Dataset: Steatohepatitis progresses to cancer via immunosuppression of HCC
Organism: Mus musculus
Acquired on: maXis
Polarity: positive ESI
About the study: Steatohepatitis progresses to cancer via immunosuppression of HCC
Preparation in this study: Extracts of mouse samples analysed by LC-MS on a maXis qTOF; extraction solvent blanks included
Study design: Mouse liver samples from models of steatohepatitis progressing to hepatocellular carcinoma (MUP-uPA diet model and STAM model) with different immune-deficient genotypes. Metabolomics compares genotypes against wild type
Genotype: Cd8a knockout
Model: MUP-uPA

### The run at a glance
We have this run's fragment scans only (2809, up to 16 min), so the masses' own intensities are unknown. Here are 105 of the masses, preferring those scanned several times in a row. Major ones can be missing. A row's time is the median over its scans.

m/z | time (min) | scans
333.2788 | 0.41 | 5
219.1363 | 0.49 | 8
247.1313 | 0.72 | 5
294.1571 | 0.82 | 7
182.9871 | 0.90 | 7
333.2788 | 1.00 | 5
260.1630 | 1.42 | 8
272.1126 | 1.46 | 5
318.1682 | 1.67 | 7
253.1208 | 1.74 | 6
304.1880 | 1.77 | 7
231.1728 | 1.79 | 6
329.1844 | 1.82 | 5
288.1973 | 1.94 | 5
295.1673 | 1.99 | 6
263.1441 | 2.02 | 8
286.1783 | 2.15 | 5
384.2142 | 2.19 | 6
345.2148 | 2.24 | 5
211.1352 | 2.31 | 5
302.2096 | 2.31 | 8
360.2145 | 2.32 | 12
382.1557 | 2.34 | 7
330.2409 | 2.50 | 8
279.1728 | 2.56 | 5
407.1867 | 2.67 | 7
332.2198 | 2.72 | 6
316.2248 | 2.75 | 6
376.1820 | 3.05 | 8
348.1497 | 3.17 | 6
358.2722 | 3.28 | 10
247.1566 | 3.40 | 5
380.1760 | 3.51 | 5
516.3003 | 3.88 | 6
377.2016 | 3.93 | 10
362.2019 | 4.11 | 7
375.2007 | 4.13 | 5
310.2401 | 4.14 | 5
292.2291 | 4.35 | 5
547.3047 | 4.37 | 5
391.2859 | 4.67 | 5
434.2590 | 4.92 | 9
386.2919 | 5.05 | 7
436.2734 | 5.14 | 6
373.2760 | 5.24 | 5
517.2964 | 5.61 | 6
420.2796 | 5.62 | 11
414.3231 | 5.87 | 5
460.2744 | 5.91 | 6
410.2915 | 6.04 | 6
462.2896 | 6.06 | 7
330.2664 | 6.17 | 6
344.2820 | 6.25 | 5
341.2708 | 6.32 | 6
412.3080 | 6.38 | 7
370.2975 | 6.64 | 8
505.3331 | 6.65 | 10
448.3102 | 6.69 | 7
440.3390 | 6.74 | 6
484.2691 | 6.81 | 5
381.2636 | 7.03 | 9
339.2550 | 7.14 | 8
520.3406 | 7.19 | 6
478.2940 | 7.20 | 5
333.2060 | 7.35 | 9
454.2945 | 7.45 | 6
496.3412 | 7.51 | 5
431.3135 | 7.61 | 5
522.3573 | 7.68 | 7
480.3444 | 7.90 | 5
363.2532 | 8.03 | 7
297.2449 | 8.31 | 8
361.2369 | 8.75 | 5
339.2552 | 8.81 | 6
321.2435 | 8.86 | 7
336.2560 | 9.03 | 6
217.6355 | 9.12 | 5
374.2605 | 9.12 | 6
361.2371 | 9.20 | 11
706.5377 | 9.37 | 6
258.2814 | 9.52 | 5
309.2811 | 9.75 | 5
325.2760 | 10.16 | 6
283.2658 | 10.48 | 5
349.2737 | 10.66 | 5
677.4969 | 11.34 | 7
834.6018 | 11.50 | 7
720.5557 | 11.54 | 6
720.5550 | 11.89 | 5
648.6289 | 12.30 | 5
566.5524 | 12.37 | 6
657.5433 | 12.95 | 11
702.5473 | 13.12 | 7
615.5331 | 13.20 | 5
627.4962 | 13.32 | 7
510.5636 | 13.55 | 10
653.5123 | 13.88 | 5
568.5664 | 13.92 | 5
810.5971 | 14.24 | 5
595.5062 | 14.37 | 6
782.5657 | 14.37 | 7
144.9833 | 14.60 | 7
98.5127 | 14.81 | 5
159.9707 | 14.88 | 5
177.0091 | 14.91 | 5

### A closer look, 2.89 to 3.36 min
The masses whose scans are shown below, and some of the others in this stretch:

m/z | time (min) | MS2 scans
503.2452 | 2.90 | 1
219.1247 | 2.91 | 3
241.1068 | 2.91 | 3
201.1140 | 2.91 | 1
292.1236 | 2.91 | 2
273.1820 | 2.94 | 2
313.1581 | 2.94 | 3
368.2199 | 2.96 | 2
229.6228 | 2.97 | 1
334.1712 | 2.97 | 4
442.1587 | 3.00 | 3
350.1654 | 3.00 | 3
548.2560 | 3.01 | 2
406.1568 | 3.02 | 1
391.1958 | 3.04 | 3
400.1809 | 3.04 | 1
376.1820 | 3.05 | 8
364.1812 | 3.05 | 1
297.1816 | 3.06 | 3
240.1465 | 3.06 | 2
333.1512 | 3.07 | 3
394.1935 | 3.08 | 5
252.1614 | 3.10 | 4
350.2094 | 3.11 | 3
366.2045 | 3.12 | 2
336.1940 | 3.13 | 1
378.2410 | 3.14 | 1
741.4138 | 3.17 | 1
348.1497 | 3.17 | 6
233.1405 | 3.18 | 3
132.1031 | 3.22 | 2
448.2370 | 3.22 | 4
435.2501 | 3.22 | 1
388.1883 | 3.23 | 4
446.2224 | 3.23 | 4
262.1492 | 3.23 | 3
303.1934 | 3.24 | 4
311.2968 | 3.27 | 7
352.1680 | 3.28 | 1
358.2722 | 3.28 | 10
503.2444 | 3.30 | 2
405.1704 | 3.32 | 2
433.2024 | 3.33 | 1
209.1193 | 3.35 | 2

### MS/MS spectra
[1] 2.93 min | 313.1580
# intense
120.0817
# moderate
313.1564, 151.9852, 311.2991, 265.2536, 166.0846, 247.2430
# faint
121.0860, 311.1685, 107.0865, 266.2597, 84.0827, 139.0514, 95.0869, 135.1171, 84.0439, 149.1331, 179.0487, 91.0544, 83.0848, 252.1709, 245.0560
Likely formula C18H20N2O3 ([M+H]+, ion C18H21N2O3+). A better scan would help confirm this. (p = 0.78).
Possible structures for C18H20N2O3 [M+H]+ (probability):
0.40 Phe-Phe, NC(Cc1ccccc1)C(=O)NC(Cc1ccccc1)C(=O)O
0.60 not listed
Peak assignments:
313.1564 precursor
179.0487 C13H7O+
149.1331 C11H17+
139.0514 C6H7N2O2+
135.1171 C10H15+
120.0817 C8H10N+
107.0865 C8H11+
95.0869 C7H11+
91.0544 C7H7+
84.0827 C5H10N+
84.0439 C4H6NO+

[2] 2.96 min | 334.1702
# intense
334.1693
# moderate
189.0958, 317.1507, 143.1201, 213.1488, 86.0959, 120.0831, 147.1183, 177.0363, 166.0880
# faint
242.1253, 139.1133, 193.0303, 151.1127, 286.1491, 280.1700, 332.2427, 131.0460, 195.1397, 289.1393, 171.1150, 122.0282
Likely formula C15H27NO5S ([M+H]+, ion C15H28NO5S+). A better scan would help confirm this. (p = 0.82).
Possible structures for C15H27NO5S [M+H]+ (probability):
0.13 CSCCC(NC(=O)CCCCCCCCC(=O)O)C(=O)O (in silico)
0.87 not listed
Peak assignments:
334.1693 precursor
286.1491 C14H24NO3S+ loss of CH4O2
242.1253 C12H20NO2S+ loss of C3H8O3
213.1488 C12H21O3+
195.1397 C12H19O2+
189.0958 C9H17O2S+
166.0880 C9H12NO2+
151.1127 C10H15O+
147.1183 C11H15+
139.1133 C9H15O+
122.0282 C3H8NO2S+
86.0959 C5H12N+

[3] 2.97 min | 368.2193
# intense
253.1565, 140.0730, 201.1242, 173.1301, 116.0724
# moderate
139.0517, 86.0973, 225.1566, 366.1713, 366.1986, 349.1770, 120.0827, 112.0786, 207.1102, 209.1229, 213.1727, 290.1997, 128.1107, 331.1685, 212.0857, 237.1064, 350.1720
Tentative composition C18H30N3O5+. A better scan would help confirm this. (p = 0.74).
Peak assignments:
290.1997 C14H28NO5+ loss of C4H2N2
253.1565 C13H21N2O3+
237.1064 C15H13N2O+
201.1242 C9H17N2O3+
173.1301 C8H17N2O2+
140.0730 C7H10NO2+
139.0517 C6H7N2O2+
120.0827 C8H10N+
116.0724 C5H10NO2+
86.0973 C5H12N+

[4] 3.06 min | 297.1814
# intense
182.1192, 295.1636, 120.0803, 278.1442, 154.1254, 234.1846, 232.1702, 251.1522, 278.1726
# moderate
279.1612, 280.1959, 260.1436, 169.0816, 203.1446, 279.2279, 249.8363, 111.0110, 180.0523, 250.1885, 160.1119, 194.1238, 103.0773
Tentative composition C15H25N2O4+. A better scan would help confirm this.

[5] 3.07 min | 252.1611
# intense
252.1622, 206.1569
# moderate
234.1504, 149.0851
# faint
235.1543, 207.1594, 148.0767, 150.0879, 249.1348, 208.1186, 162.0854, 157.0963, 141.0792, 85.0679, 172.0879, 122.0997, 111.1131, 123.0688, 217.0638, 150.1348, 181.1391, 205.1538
Likely formula C14H21NO3 ([M+H]+, ion C14H22NO3+). (p = 0.88).
Possible structures for C14H21NO3 [M+H]+ (probability):
0.10 CC(C)CC(NCCc1ccc(O)cc1)C(=O)O
0.06 8-(5-hydroxy-6-methyl-2-pyridinyl)octanoic acid, Cc1nc(CCCCCCCC(=O)O)ccc1O
0.05 2-[(2-hydroxy-2-phenylethyl)amino]-4-methylpentanoic acid, CC(C)CC(NCC(O)c1ccccc1)C(=O)O
0.79 not listed
Peak assignments:
252.1622 precursor
234.1504 C14H20NO2+ loss of H2O
206.1569 C13H20NO+ loss of CH2O2
148.0767 C9H10NO+

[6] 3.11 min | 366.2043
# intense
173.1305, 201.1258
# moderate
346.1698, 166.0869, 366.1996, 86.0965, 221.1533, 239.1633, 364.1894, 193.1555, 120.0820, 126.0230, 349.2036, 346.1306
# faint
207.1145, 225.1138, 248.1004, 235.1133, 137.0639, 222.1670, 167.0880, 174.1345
Tentative composition C18H28N3O5+. A better scan would help confirm this. (p = 0.83).
Possible structures for C18H27N3O5 [M+H]+ (probability):
0.10 Leu-Ser-Phe, CC(C)CC(N)C(=O)NC(CO)C(=O)NC(Cc1ccccc1)C(=O)O
0.09 Ser-Leu-Phe, CC(C)CC(NC(=O)C(N)CO)C(=O)NC(Cc1ccccc1)C(=O)O
0.07 Ser-Ile-Phe, CCC(C)C(NC(=O)C(N)CO)C(=O)NC(Cc1ccccc1)C(=O)O
0.05 Thr-Val-Phe, CC(C)C(NC(=O)C(N)C(C)O)C(=O)NC(Cc1ccccc1)C(=O)O
0.69 not listed
Peak assignments:
235.1133 C17H15O+
225.1138 C12H17O4+
207.1145 C11H15N2O2+
201.1258 C9H17N2O3+
193.1555 C8H21N2O3+
173.1305 C8H17N2O2+
166.0869 C9H12NO2+
120.0820 C8H10N+
86.0965 C5H12N+

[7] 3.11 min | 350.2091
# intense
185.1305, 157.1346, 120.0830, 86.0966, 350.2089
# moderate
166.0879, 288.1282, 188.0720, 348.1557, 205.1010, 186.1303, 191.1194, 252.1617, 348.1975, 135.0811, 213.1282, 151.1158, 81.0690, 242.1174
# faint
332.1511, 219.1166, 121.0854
Tentative composition C18H28N3O4+. A better scan would help confirm this. (p = 0.73).
Possible structures for C18H27N3O4 [M+H]+ (probability):
0.25 Ala-Leu-Phe, CC(C)CC(NC(=O)C(C)N)C(=O)NC(Cc1ccccc1)C(=O)O
0.03 Ala-Ile-Phe, CCC(C)C(NC(=O)C(C)N)C(=O)NC(Cc1ccccc1)C(=O)O
0.72 not listed
Peak assignments:
350.2089 precursor
252.1617 C14H22NO3+ loss of C4H6N2O
213.1282 C15H17O+
205.1010 C16H13+
191.1194 C11H15N2O+
188.0720 C11H10NO2+
186.1303 C13H16N+
185.1305 C9H17N2O2+
166.0879 C9H12NO2+
157.1346 C8H17N2O+
135.0811 C9H11O+
120.0830 C8H10N+
86.0966 C5H12N+
81.0690 C6H9+

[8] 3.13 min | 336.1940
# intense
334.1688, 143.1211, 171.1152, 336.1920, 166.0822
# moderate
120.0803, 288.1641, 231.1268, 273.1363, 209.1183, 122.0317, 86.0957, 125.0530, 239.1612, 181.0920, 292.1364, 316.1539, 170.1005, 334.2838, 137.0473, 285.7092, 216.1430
Tentative composition C17H26N3O4+. A better scan would help confirm this.

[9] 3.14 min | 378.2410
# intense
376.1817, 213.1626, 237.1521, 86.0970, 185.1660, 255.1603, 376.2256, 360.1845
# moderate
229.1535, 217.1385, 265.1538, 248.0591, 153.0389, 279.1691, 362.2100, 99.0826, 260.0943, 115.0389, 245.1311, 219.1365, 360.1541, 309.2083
Likely formula C20H31N3O4 ([M+H]+, ion C20H32N3O4+). A better scan would help confirm this. (p = 0.70).
Peak assignments:
362.2100 C19H28N3O4+ loss of CH4
309.2083 C18H29O4+ loss of C2H3N3
279.1691 C15H23N2O3+ loss of C5H9NO
265.1538 C14H21N2O3+
255.1603 C14H23O4+
245.1311 C14H17N2O2+
237.1521 C14H21O3+
229.1535 C11H21N2O3+
219.1365 C9H19N2O4+
185.1660 C10H21N2O+
115.0389 C5H7O3+
99.0826 C6H11O+
86.0970 C5H12N+

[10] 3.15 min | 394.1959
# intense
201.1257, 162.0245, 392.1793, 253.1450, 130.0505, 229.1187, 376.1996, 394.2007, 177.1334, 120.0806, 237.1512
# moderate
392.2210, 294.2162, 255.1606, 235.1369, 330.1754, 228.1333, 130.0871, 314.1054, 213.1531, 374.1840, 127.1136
Tentative composition C19H28N3O6+. A better scan would help confirm this. (p = 0.58).
Possible structures for C19H27N3O6 [M+H]+ (probability):
0.04 Leu-Asp-Phe, CC(C)CC(N)C(=O)NC(CC(=O)O)C(=O)NC(Cc1ccccc1)C(=O)O
0.04 Phe-Asp-Ile, CCC(C)C(NC(=O)C(CC(=O)O)NC(=O)C(N)Cc1ccccc1)C(=O)O
0.03 Asp-Leu-Phe, CC(C)CC(NC(=O)C(N)CC(=O)O)C(=O)NC(Cc1ccccc1)C(=O)O
0.03 Asp-Phe-Ile, CCC(C)C(NC(=O)C(Cc1ccccc1)NC(=O)C(N)CC(=O)O)C(=O)O
0.03 Asp-Phe-Leu, CC(C)CC(NC(=O)C(Cc1ccccc1)NC(=O)C(N)CC(=O)O)C(=O)O
0.83 not listed
Peak assignments:
394.2007 precursor
294.2162 C16H28N3O2+ loss of C3O4
255.1606 C14H23O4+
253.1450 C14H21O4+
237.1512 C14H21O3+
229.1187 C10H17N2O4+
228.1333 C10H18N3O3+
201.1257 C9H17N2O3+
130.0871 C6H12NO2+
130.0505 C5H8NO3+
127.1136 C8H15O+
120.0806 C8H10N+

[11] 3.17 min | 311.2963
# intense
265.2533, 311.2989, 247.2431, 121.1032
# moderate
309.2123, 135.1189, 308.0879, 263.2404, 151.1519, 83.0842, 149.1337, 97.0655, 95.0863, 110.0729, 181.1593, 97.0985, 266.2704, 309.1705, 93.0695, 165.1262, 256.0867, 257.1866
Likely the lipid FA 18:1 ethyl ester (C20H38O2, [M+H]+). (p = 0.89).
Peak assignments:
311.2989 precursor
265.2533 C18H33O+ loss of C2H6O
263.2404 C18H31O+
247.2431 C18H31+
181.1593 C12H21O+
149.1337 C11H17+
135.1189 C10H15+
121.1032 C9H13+
97.0655 C6H9O+
95.0863 C7H11+
93.0695 C7H9+
83.0842 C6H11+

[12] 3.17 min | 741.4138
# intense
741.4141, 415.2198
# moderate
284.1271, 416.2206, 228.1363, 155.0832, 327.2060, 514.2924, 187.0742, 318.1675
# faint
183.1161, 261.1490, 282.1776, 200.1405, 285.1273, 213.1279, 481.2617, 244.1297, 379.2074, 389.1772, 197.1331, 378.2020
Tentative composition C33H57N8O11+. (p = 0.69).
Peak assignments:
741.4141 precursor
282.1776 C9H24N5O5+
228.1363 C10H18N3O3+
213.1279 C15H17O+
200.1405 C9H18N3O2+
197.1331 C15H17+
155.0832 C7H11N2O2+

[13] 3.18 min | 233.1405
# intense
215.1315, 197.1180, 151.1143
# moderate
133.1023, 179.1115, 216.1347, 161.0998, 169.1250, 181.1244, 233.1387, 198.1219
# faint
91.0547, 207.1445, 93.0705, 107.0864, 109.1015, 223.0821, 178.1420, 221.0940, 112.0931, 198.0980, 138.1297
Likely formula C11H20O5 ([M+H]+, ion C11H21O5+). A better scan would help confirm this. (p = 0.80).
Possible structures for C11H20O5 [M+H]+ (probability):
0.33 3-hydroxyundecanedioic acid, O=C(O)CCCCCCCC(O)CC(=O)O
0.67 not listed
Peak assignments:
233.1387 precursor
215.1315 C11H19O4+ loss of H2O
197.1180 C11H17O3+ loss of 2 H2O
169.1250 C10H17O2+ loss of CH2O2 + H2O
151.1143 C10H15O+
133.1023 C10H13+
109.1015 C8H13+
107.0864 C8H11+
93.0705 C7H9+
91.0547 C7H7+

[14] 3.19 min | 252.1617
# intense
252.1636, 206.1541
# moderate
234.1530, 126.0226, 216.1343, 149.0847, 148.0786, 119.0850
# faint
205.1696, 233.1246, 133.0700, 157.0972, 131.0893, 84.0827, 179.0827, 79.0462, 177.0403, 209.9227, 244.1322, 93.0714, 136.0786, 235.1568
Tentative composition C14H22NO3+. (p = 0.59).
Peak assignments:
252.1636 precursor
234.1530 C14H20NO2+ loss of H2O
206.1541 C13H20NO+ loss of CH2O2
119.0850 C9H11+
93.0714 C7H9+
84.0827 C5H10N+

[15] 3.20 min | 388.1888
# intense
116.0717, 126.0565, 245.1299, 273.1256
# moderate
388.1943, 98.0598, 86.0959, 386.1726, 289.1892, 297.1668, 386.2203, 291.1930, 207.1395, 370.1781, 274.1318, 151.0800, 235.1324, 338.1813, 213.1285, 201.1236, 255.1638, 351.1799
Tentative composition C20H26N3O5+. A better scan would help confirm this. (p = 0.73).
Peak assignments:
370.1781 C20H24N3O4+ loss of H2O
273.1256 C15H17N2O3+
245.1299 C14H17N2O2+
213.1285 C15H17O+
207.1395 C13H19O2+
201.1236 C9H17N2O3+
126.0565 C6H8NO2+
116.0717 C5H10NO2+
98.0598 C5H8NO+
86.0959 C5H12N+

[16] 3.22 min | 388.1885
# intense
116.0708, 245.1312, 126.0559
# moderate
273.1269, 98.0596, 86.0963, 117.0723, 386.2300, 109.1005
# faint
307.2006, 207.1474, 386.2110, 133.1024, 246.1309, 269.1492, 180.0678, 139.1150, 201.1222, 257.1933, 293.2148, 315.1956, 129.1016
Tentative composition C20H26N3O5+. A better scan would help confirm this. (p = 0.72).
Peak assignments:
273.1269 C15H17N2O3+
269.1492 C13H21N2O4+
257.1933 C18H25O+
246.1309 C18H16N+
180.0678 C9H10NO3+
133.1024 C10H13+
129.1016 C6H13N2O+
126.0559 C6H8NO2+
116.0708 C5H10NO2+
109.1005 C8H13+
98.0596 C5H8NO+
86.0963 C5H12N+

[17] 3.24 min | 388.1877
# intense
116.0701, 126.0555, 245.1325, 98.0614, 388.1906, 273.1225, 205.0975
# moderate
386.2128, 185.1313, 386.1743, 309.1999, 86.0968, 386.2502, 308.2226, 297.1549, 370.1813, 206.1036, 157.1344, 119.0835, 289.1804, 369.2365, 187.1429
Likely formula C20H25N3O5 ([M+H]+, ion C20H26N3O5+). A better scan would help confirm this. (p = 0.74).
Peak assignments:
388.1906 precursor
370.1813 C20H24N3O4+ loss of H2O
289.1804 C18H25O3+ loss of C2HN3O2
273.1225 C15H17N2O3+
205.0975 C11H13N2O2+
185.1313 C9H17N2O2+
157.1344 C8H17N2O+
126.0555 C6H8NO2+
119.0835 C4H11N2O2+
116.0701 C5H10NO2+
98.0614 C5H8NO+
86.0968 C5H12N+

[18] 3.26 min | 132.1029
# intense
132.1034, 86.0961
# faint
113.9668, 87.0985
[M+H]+ of C6H13NO2; a weak lead is Leucine, CC(C)CC(N)C(=O)O or something close to it. A better scan would help confirm this. (p = 0.54).
Peak assignments:
132.1034 precursor
86.0961 C5H12N+ loss of CH2O2

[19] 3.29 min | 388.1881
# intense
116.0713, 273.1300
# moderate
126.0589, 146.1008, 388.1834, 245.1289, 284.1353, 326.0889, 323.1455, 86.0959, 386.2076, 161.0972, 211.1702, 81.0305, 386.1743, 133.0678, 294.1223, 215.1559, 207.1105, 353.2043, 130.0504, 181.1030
Likely formula C20H25N3O5 ([M+H]+, ion C20H26N3O5+). A better scan would help confirm this. (p = 0.74).
Peak assignments:
245.1289 C14H17N2O2+
215.1559 C14H19N2+
181.1030 C14H13+
161.0972 C11H13O+
130.0504 C5H8NO3+
116.0713 C5H10NO2+
86.0959 C5H12N+

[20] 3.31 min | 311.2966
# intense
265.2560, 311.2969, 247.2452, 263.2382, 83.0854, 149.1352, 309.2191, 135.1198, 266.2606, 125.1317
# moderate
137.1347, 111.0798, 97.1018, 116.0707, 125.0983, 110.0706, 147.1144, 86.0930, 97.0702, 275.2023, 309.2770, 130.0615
Likely formula C20H38O2 ([M+H]+, ion C20H39O2+). (p = 0.75).
Peak assignments:
311.2969 precursor
265.2560 C18H33O+ loss of C2H6O
263.2382 C18H31O+
247.2452 C18H31+
149.1352 C11H17+
137.1347 C10H17+
125.1317 C9H17+
125.0983 C8H13O+
111.0798 C7H11O+
97.1018 C7H13+
83.0854 C6H11+

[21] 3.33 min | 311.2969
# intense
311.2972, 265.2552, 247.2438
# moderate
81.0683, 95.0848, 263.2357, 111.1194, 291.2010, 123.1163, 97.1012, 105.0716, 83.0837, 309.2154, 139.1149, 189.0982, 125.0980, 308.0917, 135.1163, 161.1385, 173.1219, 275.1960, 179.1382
Tentatively the lipid FA 18:1 ethyl ester (C20H38O2, [M+H]+).

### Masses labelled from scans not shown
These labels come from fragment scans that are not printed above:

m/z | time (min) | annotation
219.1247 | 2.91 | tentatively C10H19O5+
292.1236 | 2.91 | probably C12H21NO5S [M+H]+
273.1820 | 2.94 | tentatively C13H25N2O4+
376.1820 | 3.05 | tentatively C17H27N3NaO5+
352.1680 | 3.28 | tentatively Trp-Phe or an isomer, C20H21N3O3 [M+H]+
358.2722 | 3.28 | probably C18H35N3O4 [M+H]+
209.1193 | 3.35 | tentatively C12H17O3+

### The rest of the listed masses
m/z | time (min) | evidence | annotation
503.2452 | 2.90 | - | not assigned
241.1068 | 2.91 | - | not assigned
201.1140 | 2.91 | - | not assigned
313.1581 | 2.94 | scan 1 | probably C18H20N2O3 [M+H]+
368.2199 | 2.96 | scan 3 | tentatively C18H30N3O5+
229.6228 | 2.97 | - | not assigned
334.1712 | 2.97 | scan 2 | probably C15H27NO5S [M+H]+
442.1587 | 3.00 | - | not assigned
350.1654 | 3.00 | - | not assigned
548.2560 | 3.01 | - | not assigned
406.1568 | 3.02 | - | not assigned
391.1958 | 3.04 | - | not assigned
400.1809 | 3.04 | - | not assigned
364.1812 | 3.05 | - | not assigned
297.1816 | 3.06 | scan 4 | tentatively C15H25N2O4+
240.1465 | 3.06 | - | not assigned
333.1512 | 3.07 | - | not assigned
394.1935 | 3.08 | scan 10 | tentatively C19H28N3O6+
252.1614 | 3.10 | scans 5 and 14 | probably C14H21NO3 [M+H]+
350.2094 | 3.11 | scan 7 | tentatively C18H28N3O4+
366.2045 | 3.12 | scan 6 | tentatively C18H28N3O5+
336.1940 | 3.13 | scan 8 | tentatively C17H26N3O4+
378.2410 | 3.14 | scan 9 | probably C20H31N3O4 [M+H]+
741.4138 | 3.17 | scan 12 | tentatively C33H57N8O11+
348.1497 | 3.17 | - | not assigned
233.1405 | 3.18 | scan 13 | probably C11H20O5 [M+H]+
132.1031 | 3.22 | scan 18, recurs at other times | tentatively Leucine or an isomer, C6H13NO2 [M+H]+ (perhaps background, or a peak's tail)
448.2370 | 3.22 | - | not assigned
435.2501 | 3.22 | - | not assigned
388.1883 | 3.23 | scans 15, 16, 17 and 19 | probably C20H25N3O5 [M+H]+
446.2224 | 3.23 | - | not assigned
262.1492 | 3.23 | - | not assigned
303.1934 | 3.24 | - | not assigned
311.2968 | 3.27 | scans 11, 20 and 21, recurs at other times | likely FA 18:1 ethyl ester, C20H38O2 [M+H]+ (perhaps background, or a peak's tail)
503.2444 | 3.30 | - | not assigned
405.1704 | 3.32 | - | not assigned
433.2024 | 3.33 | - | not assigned